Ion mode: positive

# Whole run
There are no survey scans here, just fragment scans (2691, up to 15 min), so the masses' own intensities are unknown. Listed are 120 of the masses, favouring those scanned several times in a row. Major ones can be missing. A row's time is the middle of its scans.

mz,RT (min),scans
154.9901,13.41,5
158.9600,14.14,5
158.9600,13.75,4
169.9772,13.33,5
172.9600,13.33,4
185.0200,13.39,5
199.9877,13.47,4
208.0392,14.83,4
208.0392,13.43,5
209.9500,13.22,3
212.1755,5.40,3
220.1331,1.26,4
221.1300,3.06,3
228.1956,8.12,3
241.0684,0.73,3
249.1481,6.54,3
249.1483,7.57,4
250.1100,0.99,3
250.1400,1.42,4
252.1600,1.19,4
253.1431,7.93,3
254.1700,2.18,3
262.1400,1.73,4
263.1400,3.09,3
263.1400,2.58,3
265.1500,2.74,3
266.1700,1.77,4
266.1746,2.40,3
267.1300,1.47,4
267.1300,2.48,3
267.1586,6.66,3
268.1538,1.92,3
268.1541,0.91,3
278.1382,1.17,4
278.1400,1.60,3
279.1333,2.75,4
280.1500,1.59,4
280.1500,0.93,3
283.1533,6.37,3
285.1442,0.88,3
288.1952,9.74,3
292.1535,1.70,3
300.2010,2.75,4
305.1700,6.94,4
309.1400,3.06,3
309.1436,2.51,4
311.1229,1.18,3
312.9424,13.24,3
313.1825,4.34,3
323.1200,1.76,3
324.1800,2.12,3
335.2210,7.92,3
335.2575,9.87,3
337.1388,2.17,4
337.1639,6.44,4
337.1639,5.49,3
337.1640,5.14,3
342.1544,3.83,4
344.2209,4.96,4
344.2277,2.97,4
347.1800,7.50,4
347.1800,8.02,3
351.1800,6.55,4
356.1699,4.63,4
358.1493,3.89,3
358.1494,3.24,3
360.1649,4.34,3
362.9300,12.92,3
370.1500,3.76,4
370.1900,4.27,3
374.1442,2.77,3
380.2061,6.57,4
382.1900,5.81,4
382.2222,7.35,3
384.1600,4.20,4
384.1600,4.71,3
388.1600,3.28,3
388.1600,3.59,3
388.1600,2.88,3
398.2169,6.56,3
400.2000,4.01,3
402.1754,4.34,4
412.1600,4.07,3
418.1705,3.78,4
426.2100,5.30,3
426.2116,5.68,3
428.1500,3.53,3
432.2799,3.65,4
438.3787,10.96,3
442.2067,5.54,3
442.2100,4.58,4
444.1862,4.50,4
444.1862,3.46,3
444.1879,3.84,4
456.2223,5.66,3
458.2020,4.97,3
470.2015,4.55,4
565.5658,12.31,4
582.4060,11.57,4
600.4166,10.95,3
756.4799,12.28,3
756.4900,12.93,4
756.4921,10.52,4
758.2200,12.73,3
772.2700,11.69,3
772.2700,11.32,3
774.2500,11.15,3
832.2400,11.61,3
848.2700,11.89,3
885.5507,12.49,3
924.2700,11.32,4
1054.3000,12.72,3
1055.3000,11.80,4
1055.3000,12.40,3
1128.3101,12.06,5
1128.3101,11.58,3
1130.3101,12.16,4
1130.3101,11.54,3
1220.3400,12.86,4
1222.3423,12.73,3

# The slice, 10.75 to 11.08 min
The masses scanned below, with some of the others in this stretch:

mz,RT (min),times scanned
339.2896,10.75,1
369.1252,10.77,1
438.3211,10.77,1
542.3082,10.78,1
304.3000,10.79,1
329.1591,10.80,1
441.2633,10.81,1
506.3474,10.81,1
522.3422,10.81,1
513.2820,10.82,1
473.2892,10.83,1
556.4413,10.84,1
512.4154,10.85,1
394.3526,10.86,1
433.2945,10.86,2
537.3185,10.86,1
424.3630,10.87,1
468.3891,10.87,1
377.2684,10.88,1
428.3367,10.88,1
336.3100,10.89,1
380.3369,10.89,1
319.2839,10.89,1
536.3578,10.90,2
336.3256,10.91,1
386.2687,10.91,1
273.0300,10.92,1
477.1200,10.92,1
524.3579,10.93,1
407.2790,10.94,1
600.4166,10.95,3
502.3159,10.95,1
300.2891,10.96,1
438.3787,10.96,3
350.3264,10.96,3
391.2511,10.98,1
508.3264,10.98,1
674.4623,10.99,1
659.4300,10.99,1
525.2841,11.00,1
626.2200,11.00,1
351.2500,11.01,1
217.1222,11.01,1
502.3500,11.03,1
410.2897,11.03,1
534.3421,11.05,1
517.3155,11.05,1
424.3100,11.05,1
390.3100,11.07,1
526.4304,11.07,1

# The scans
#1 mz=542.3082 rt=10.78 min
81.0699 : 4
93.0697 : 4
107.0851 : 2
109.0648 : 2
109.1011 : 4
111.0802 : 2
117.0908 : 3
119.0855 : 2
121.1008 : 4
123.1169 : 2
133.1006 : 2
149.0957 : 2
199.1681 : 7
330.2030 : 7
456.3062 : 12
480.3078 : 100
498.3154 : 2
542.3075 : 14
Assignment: Tentative composition C29H45NNaO7+. Confidence 0.62.
Peaks: 81.0699 C6H9+; 93.0697 C7H9+; 199.1681 C12H23O2+; 330.2030 C18H29NNaO3+; 456.3062 C26H43NNaO4+; 480.3078 C28H43NNaO4+; 542.3075 C29H45NNaO7+ (precursor)

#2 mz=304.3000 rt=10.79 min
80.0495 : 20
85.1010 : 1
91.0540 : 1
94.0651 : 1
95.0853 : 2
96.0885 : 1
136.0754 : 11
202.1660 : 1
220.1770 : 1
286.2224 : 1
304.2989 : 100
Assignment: [M]+ of C21H38N; probably Cetylpyridinium, CCCCCCCCCCCCCCCC[n+]1ccccc1 or a near isomer. Confidence 0.82.
Peaks: 80.0495 C5H6N+; 85.1010 C6H13+; 91.0540 C7H7+; 94.0651 C6H8N+; 95.0853 C7H11+; 304.2989 C21H38N+ (precursor)

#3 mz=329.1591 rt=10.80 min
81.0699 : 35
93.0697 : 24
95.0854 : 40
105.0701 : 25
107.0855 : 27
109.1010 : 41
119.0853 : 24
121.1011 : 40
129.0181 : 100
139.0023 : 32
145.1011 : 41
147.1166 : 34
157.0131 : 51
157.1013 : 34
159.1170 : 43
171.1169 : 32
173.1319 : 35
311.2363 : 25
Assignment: The ion is C16H25O7+. Confidence 0.97.
Peaks: 81.0699 C6H9+; 93.0697 C7H9+; 95.0854 C7H11+; 105.0701 C8H9+; 107.0855 C8H11+; 109.1010 C8H13+; 119.0853 C9H11+; 129.0181 C5H5O4+; 147.1166 C11H15+; 157.0131 C6H5O5+; 157.1013 C12H13+; 159.1170 C12H15+; 171.1169 C13H15+; 173.1319 C13H17+

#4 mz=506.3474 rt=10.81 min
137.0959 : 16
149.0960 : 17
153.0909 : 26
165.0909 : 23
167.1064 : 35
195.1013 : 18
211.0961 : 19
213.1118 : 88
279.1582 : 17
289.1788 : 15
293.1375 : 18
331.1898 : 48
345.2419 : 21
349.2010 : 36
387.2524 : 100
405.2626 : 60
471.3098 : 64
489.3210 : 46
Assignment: C29H48NO6+; most likely C29H44O6 as [M+NH4]+. No structure assigned. Confidence 0.98.
Peaks: 137.0959 C9H13O+; 149.0960 C10H13O+; 153.0909 C9H13O2+; 165.0909 C10H13O2+; 167.1064 C10H15O2+; 195.1013 C11H15O3+; 211.0961 C11H15O4+; 213.1118 C11H17O4+; 279.1582 C16H23O4+; 289.1788 C18H25O3+; 293.1375 C16H21O5+; 331.1898 C20H27O4+; 345.2419 C22H33O3+; 349.2010 C20H29O5+; 387.2524 C24H35O4+; 405.2626 C24H37O5+; 471.3098 C29H43O5+; 489.3210 C29H45O6+

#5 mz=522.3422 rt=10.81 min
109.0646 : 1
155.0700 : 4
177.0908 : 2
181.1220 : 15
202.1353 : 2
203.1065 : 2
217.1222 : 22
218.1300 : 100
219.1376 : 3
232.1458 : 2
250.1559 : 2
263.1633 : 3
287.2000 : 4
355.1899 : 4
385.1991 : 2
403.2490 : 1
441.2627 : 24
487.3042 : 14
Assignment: C29H48NO7+; most likely C29H44O7 as [M+NH4]+. No structure assigned. This scan alone may not settle the call. Confidence 0.84.
Peaks: 181.1220 C11H17O2+; 217.1222 C14H17O2+; 218.1300 C14H18O2+•; 441.2627 C27H37O5+; 487.3042 C29H43O6+

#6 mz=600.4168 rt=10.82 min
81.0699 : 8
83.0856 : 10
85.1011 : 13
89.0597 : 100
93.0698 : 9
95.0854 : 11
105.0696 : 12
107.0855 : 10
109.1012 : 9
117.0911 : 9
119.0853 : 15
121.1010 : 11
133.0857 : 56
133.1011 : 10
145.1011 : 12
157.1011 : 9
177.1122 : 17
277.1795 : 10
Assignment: Low-mass fragments fit 157.1011 C12H13+, 119.0853 C9H11+, 117.0911 C6H13O2+, 109.1012 C8H13+, 107.0855 C8H11+, 105.0696 C8H9+, 95.0854 C7H11+, 93.0698 C7H9+, 89.0597 C4H9O2+, 85.1011 C6H13+, 83.0856 C6H11+, 81.0699 C6H9+. Possible markers: 89.0597 (polyethylene glycol unit). No confident formula. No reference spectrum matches.

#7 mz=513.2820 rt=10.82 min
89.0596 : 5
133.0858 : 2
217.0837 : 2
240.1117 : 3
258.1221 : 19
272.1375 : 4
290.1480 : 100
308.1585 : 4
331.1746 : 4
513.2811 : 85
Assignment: Tentative composition C28H42NaO7+. Another ion of the same compound would help confirm this. Confidence 0.51.
Peaks: 258.1221 C14H19NaO3+•; 290.1480 C15H23NaO4+•; 331.1746 C16H27O7+; 513.2811 C28H42NaO7+ (precursor)

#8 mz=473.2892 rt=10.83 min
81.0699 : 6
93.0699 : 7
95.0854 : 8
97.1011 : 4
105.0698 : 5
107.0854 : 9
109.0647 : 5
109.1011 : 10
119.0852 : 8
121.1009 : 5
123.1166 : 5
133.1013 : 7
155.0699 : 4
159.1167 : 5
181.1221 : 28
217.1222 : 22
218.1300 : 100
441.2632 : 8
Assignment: The ion is C28H41O6+. Confidence 0.94.
Peaks: 81.0699 C6H9+; 93.0699 C7H9+; 95.0854 C7H11+; 97.1011 C7H13+; 105.0698 C8H9+; 107.0854 C8H11+; 109.0647 C7H9O+; 109.1011 C8H13+; 119.0852 C9H11+; 123.1166 C9H15+; 155.0699 C8H11O3+; 159.1167 C12H15+; 181.1221 C11H17O2+; 217.1222 C14H17O2+; 218.1300 C14H18O2+•; 441.2632 C27H37O5+

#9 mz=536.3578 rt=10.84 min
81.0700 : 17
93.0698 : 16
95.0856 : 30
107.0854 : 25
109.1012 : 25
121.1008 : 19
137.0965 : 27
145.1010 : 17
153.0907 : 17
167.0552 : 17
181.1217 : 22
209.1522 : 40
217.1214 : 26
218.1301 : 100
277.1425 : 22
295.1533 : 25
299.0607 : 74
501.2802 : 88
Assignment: C30H50NO7+; most likely C30H46O7 as [M+NH4]+. No structure assigned. Confidence 0.83.
Peaks: 81.0700 C6H9+; 93.0698 C7H9+; 95.0856 C7H11+; 107.0854 C8H11+; 109.1012 C8H13+; 137.0965 C9H13O+; 153.0907 C9H13O2+; 167.0552 C5H11O6+; 181.1217 C11H17O2+; 209.1522 C13H21O2+; 217.1214 C14H17O2+; 218.1301 C14H18O2+•; 277.1425 C16H21O4+; 295.1533 C16H23O5+

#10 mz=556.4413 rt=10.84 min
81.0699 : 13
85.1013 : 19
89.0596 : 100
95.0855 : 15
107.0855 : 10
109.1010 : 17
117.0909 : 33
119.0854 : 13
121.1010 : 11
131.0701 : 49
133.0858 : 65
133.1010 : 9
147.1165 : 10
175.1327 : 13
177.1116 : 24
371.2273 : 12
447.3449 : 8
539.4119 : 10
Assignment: C28H62NO9+; most likely C28H58O9 as [M+NH4]+. No structure assigned. Confidence 0.99.
Peaks: 81.0699 C6H9+; 85.1013 C6H13+; 89.0596 C4H9O2+; 95.0855 C7H11+; 107.0855 C8H11+; 109.1010 C8H13+; 117.0909 C6H13O2+; 119.0854 C9H11+; 131.0701 C6H11O3+; 147.1165 C11H15+; 175.1327 C9H19O3+; 177.1116 C8H17O4+; 371.2273 C16H35O9+
Candidates for C28H58O9 [M+NH4]+, with the chance of each: Octaethylene glycol monododecyl ether, CCCCCCCCCCCCOCCOCCOCCOCCOCCOCCOCCOCCO (0.24); not listed (0.76)

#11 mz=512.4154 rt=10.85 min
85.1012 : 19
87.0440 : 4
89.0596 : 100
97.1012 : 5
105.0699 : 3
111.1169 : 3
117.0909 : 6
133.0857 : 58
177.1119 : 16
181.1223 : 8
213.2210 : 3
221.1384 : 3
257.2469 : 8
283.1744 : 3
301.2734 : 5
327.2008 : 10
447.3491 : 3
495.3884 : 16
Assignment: [M+NH4]+ of C26H54O8; probably Dodecylheptaglycol, CCCCCCCCCCCCOCCOCCOCCOCCOCCOCCOCCO or a near isomer. Confidence 0.70.
Peaks: 85.1012 C6H13+; 89.0596 C4H9O2+; 97.1012 C7H13+; 117.0909 C6H13O2+; 177.1119 C8H17O4+; 181.1223 C11H17O2+; 257.2469 C16H33O2+; 327.2008 C14H31O8+; 495.3884 C26H55O8+

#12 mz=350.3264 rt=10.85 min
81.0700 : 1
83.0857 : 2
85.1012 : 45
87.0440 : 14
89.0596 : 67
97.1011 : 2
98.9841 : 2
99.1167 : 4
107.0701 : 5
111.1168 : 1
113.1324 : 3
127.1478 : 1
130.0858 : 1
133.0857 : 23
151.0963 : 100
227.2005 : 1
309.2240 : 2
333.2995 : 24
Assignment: [M+NH4]+ of C19H40O4; a weak lead is 2-[2-(2-tridecoxyethoxy)ethoxy]ethanol, CCCCCCCCCCCCCOCCOCCOCCO or something close to it. Confidence 0.57.
Peaks: 85.1012 C6H13+; 87.0440 C4H7O2+; 99.1167 C7H15+; 107.0701 C4H11O3+; 151.0963 C6H15O4+; 333.2995 C19H41O4+

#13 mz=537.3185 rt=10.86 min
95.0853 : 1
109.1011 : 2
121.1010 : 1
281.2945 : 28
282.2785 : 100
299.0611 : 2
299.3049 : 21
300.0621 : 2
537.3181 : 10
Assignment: The ion is C31H46NaO6+. Another ion of the same compound would help confirm this. Some main peaks are unassigned, so the spectrum may be mixed.

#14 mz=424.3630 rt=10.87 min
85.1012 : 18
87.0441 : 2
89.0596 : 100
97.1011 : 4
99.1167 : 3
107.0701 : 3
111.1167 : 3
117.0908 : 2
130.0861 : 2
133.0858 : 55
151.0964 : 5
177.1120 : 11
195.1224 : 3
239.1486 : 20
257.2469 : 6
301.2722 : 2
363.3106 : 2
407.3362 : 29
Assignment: [M+NH4]+ of C22H46O6; probably Laureth-5, CCCCCCCCCCCCOCCOCCOCCOCCOCCO or a near isomer. Confidence 0.82.
Peaks: 85.1012 C6H13+; 151.0964 C6H15O4+; 239.1486 C10H23O6+; 407.3362 C22H47O6+

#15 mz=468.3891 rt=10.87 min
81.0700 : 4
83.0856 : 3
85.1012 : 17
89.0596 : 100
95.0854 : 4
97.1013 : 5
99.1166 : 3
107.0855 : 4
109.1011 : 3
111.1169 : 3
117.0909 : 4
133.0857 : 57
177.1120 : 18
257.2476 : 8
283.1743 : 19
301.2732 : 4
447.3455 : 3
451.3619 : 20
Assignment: C24H54NO7+; most likely C24H50O7 as [M+NH4]+. No structure assigned. Confidence 0.80. Likely class: Organooxygen compounds.
Peaks: 85.1012 C6H13+; 95.0854 C7H11+; 97.1013 C7H13+; 117.0909 C6H13O2+; 257.2476 C16H33O2+; 283.1743 C12H27O7+; 451.3619 C24H51O7+
Candidates for C24H50O7 [M+NH4]+, with the chance of each: Hexaethylene glycol monododecyl ether, CCCCCCCCCCCCOCCOCCOCCOCCOCCOCCO (0.38); CCCCCCCCCCC(C)OCCOCCOCCOCCOCCOCCO (in silico) (0.05); not listed (0.57)

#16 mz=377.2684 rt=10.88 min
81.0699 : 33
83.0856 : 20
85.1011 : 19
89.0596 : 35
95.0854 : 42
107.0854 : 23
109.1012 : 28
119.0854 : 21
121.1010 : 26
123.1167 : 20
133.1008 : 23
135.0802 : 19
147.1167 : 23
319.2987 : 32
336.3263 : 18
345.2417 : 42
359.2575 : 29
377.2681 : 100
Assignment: The ion is C23H37O4+. Confidence 0.98.
Peaks: 81.0699 C6H9+; 83.0856 C6H11+; 85.1011 C6H13+; 95.0854 C7H11+; 107.0854 C8H11+; 109.1012 C8H13+; 119.0854 C9H11+; 123.1167 C9H15+; 135.0802 C9H11O+; 147.1167 C11H15+; 345.2417 C22H33O3+; 359.2575 C23H35O3+; 377.2681 C23H37O4+ (precursor)

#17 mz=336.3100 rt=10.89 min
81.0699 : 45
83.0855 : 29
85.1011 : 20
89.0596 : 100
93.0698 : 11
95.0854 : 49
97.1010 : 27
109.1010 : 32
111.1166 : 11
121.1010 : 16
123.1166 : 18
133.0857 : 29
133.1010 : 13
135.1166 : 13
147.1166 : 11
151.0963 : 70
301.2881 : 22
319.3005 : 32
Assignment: [M+NH4]+ of C18H38O4; probably Triethylene Glycol Monododecyl Ether, CCCCCCCCCCCCOCCOCCOCCO or a near isomer. Confidence 0.78.
Peaks: 81.0699 C6H9+; 83.0855 C6H11+; 85.1011 C6H13+; 93.0698 C7H9+; 95.0854 C7H11+; 97.1010 C7H13+; 109.1010 C8H13+; 111.1166 C8H15+; 123.1166 C9H15+; 135.1166 C10H15+; 147.1166 C11H15+; 151.0963 C6H15O4+

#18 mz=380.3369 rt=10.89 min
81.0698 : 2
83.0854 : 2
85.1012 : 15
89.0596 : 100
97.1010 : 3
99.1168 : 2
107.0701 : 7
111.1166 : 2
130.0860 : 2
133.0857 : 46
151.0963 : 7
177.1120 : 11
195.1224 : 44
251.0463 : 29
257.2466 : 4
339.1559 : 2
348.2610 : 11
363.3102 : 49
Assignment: [M+NH4]+ of C20H42O5; probably 3,6,9,12-Tetraoxatetracosan-1-ol, CCCCCCCCCCCCOCCOCCOCCOCCO or a near isomer. Confidence 0.82.
Peaks: 85.1012 C6H13+; 107.0701 C4H11O3+; 151.0963 C6H15O4+; 195.1224 C8H19O5+; 363.3102 C20H43O5+

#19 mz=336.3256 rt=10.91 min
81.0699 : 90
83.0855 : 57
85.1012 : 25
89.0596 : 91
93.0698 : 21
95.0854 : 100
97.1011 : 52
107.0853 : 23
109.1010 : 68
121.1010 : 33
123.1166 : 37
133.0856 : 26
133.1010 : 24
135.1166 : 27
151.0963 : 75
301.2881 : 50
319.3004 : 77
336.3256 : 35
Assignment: Tentative composition C22H42NO+. Confidence 0.87.
Peaks: 81.0699 C6H9+; 83.0855 C6H11+; 85.1012 C6H13+; 93.0698 C7H9+; 95.0854 C7H11+; 97.1011 C7H13+; 107.0853 C8H11+; 109.1010 C8H13+; 123.1166 C9H15+; 135.1166 C10H15+; 301.2881 C22H37+; 336.3256 C22H42NO+ (precursor)

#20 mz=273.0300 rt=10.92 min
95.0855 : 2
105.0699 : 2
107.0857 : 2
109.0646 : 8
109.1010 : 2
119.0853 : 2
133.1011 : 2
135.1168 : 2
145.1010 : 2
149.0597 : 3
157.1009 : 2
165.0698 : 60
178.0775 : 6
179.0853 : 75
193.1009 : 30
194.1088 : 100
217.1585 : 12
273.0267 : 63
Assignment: Tentative composition C15H14Br+. Confidence 0.73.
Peaks: 165.0698 C13H9+; 179.0853 C14H11+; 193.1009 C15H13+; 194.1088 C15H14+•; 273.0267 C15H14Br+ (precursor)

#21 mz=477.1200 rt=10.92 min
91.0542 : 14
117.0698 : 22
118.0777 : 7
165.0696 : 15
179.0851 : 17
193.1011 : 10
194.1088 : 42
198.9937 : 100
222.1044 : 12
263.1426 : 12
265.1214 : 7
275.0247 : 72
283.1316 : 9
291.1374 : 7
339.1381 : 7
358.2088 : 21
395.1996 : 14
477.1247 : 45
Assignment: Low-mass fragments fit 117.0698 C9H9+, 91.0542 C7H7+. No confident formula. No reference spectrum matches.

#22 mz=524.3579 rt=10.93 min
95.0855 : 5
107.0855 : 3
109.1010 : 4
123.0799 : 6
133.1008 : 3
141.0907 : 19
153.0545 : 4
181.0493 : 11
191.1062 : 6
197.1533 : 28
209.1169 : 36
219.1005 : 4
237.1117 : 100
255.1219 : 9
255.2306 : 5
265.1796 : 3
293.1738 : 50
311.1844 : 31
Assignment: C29H50NO7+; most likely C29H46O7 as [M+NH4]+. No structure assigned. Confidence 0.75.
Peaks: 95.0855 C7H11+; 109.1010 C8H13+; 123.0799 C8H11O+; 141.0907 C8H13O2+; 181.0493 C9H9O4+; 191.1062 C12H15O2+; 197.1533 C12H21O2+; 209.1169 C12H17O3+; 237.1117 C13H17O4+; 255.1219 C13H19O5+; 255.2306 C16H31O2+; 293.1738 C17H25O4+; 311.1844 C17H27O5+

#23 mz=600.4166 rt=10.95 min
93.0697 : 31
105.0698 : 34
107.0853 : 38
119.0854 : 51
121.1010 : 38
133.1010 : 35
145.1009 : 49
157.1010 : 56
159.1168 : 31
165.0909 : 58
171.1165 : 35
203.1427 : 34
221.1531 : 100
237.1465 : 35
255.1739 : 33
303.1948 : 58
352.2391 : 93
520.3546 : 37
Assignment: Low-mass fragments fit 171.1165 C13H15+, 165.0909 C10H13O2+, 159.1168 C12H15+, 157.1010 C12H13+, 119.0854 C9H11+, 107.0853 C8H11+, 105.0698 C8H9+, 93.0697 C7H9+. Formula candidates: C36H59NO4P+ 0.28. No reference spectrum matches.

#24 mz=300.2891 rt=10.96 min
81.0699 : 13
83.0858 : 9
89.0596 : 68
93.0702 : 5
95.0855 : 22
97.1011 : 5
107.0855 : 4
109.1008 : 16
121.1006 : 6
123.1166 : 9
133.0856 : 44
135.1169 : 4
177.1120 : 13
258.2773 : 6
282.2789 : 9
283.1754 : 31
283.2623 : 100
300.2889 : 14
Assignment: The ion is C18H38NO2+. Confidence 1.00.
Peaks: 81.0699 C6H9+; 83.0858 C6H11+; 93.0702 C7H9+; 95.0855 C7H11+; 97.1011 C7H13+; 109.1008 C8H13+; 123.1166 C9H15+; 282.2789 C18H36NO+; 283.2623 C18H35O2+; 300.2889 C18H38NO2+ (precursor)

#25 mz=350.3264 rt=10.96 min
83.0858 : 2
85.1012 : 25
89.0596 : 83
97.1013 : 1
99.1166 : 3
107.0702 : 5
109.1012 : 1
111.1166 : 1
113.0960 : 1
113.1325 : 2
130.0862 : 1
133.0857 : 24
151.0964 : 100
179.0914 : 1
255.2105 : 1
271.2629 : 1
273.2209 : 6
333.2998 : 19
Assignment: [M+NH4]+ of C19H40O4; a weak lead is 2-[2-(2-tridecoxyethoxy)ethoxy]ethanol, CCCCCCCCCCCCCOCCOCCOCCO or something close to it. Confidence 0.56.
Peaks: 85.1012 C6H13+; 107.0702 C4H11O3+; 151.0964 C6H15O4+; 333.2998 C19H41O4+

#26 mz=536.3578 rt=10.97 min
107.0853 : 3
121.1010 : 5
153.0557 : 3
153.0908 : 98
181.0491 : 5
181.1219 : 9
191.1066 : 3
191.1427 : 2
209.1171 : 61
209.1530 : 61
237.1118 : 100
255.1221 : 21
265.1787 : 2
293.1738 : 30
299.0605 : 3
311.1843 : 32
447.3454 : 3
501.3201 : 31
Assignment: C30H50NO7+; most likely C30H46O7 as [M+NH4]+. No structure assigned. Confidence 0.87.
Peaks: 153.0908 C9H13O2+; 181.0491 C9H9O4+; 181.1219 C11H17O2+; 209.1171 C12H17O3+; 209.1530 C13H21O2+; 237.1118 C13H17O4+; 255.1221 C13H19O5+; 293.1738 C17H25O4+; 311.1843 C17H27O5+; 501.3201 C30H45O6+

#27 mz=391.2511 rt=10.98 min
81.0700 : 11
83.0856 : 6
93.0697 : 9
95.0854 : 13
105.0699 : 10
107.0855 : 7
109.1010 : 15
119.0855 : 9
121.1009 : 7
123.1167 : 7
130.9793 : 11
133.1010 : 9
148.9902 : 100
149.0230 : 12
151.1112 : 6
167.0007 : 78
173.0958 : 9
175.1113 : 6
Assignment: Tentative composition C20H39O5S+. Another ion of the same compound would help confirm this. Confidence 0.68.
Peaks: 81.0700 C6H9+; 83.0856 C6H11+; 93.0697 C7H9+; 95.0854 C7H11+; 105.0699 C8H9+; 107.0855 C8H11+; 109.1010 C8H13+; 119.0855 C9H11+; 123.1167 C9H15+; 130.9793 C4H3O3S+; 148.9902 C4H5O4S+; 151.1112 C10H15O+; 167.0007 C4H7O5S+; 173.0958 C12H13O+; 175.1113 C12H15O+

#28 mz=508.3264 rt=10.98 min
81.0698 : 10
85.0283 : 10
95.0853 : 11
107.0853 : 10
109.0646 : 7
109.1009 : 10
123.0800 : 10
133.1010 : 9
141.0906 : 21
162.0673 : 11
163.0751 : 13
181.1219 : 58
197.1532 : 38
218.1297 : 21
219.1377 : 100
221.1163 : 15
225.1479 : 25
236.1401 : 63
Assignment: Tentative composition C28H46NO7+. Confidence 0.66.
Peaks: 81.0698 C6H9+; 85.0283 C4H5O2+; 95.0853 C7H11+; 107.0853 C8H11+; 109.0646 C7H9O+; 109.1009 C8H13+; 123.0800 C8H11O+; 141.0906 C8H13O2+; 162.0673 C10H10O2+•; 163.0751 C10H11O2+; 181.1219 C11H17O2+; 197.1532 C12H21O2+; 218.1297 C14H18O2+•; 219.1377 C14H19O2+; 221.1163 C13H17O3+; 225.1479 C13H21O3+; 236.1401 C14H20O3+•

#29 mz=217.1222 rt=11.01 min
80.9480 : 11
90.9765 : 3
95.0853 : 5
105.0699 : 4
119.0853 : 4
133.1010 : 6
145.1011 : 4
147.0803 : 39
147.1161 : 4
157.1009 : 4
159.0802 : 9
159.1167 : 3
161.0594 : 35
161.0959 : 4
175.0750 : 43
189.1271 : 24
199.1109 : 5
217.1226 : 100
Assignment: The ion is C14H17O2+. Confidence 1.00.
Peaks: 95.0853 C7H11+; 105.0699 C8H9+; 119.0853 C9H11+; 147.0803 C10H11O+; 147.1161 C11H15+; 157.1009 C12H13+; 159.0802 C11H11O+; 159.1167 C12H15+; 161.0594 C10H9O2+; 161.0959 C11H13O+; 175.0750 C11H11O2+; 189.1271 C13H17O+; 199.1109 C14H15O+; 217.1226 C14H17O2+ (precursor)

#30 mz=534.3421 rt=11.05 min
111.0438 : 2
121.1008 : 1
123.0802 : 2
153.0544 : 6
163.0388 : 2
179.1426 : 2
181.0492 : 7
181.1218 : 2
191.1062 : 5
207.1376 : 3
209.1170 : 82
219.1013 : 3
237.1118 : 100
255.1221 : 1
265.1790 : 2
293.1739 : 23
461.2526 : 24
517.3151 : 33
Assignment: C30H48NO7+; most likely C30H44O7 as [M+NH4]+. No structure assigned. Confidence 0.93.
Peaks: 153.0544 C8H9O3+; 181.0492 C9H9O4+; 191.1062 C12H15O2+; 209.1170 C12H17O3+; 237.1118 C13H17O4+; 293.1739 C17H25O4+; 461.2526 C26H37O7+; 517.3151 C30H45O7+

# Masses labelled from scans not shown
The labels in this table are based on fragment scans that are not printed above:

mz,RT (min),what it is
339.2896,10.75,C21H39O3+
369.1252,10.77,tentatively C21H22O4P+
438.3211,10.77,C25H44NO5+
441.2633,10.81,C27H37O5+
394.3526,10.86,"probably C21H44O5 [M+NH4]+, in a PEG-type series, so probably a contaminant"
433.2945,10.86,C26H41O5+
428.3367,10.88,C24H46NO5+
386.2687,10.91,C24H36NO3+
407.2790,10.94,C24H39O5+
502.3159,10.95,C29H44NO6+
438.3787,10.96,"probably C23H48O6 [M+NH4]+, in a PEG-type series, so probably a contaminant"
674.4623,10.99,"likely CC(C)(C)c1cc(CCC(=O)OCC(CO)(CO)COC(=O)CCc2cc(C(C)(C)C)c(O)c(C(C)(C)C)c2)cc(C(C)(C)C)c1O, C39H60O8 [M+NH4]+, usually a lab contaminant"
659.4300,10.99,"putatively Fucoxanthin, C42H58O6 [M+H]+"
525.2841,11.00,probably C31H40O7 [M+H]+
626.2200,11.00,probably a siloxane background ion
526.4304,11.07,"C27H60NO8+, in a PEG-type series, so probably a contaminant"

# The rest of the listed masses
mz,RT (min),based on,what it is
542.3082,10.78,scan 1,tentatively C29H45NNaO7+
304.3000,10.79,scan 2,"likely Cetylpyridinium or an isomer, C21H38N [M]+, usually a lab contaminant"
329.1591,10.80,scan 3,C16H25O7+
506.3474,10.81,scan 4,probably C29H44O6 [M+NH4]+
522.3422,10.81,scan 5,probably C29H44O7 [M+NH4]+
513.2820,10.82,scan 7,tentatively C28H42NaO7+
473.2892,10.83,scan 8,C28H41O6+
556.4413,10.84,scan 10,"probably C28H58O9 [M+NH4]+, in a PEG-type series, so probably a contaminant"
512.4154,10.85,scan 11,"likely Dodecylheptaglycol or an isomer, C26H54O8 [M+NH4]+, usually a lab contaminant"
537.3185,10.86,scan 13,probably C31H46NaO6+ (the spectrum may be mixed)
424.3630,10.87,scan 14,"likely Laureth-5 or an isomer, C22H46O6 [M+NH4]+, usually a lab contaminant"
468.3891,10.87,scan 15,"probably C24H50O7 [M+NH4]+, in a PEG-type series, so probably a contaminant"
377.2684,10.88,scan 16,C23H37O4+
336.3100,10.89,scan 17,"likely Triethylene Glycol Monododecyl Ether or an isomer, C18H38O4 [M+NH4]+, usually a lab contaminant"
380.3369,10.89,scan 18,"likely 3,6,9,12-Tetraoxatetracosan-1-ol or an isomer, C20H42O5 [M+NH4]+, usually a lab contaminant"
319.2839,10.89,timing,"probably [M+H]+ of the molecule that gives 336.3100 (likely Triethylene Glycol Monododecyl Ether or an isomer), usually a lab contaminant"
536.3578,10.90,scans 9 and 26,probably C30H46O7 [M+NH4]+
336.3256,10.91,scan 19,tentatively C22H42NO+
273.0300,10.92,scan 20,tentatively C15H14Br+
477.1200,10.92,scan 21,not assigned
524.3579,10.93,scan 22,probably C29H46O7 [M+NH4]+
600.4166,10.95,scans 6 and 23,not assigned
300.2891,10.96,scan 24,C18H38NO2+
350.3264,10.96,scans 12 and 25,"tentatively 2-[2-(2-tridecoxyethoxy)ethoxy]ethanol or an isomer, C19H40O4 [M+NH4]+, usually a lab contaminant"
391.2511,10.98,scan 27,tentatively C20H39O5S+
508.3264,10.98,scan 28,tentatively C28H46NO7+
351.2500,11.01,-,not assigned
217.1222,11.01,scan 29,C14H17O2+
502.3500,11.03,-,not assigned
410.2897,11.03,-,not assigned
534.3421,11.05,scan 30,probably C30H44O7 [M+NH4]+
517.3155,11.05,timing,probably [M+H]+ of the molecule that gives 534.3421 (C30H44O7)
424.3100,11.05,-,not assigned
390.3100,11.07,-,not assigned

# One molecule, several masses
- At 10.89 min, 2 masses probably come from one molecule, likely Triethylene Glycol Monododecyl Ether or an isomer (C18H38O4), usually a lab contaminant: 336.3100 [M+NH4]+ and 319.2839 [M+H]+.
- At 11.05 min, 2 masses probably come from one molecule, C30H44O7: 534.3421 [M+NH4]+ and 517.3155 [M+H]+.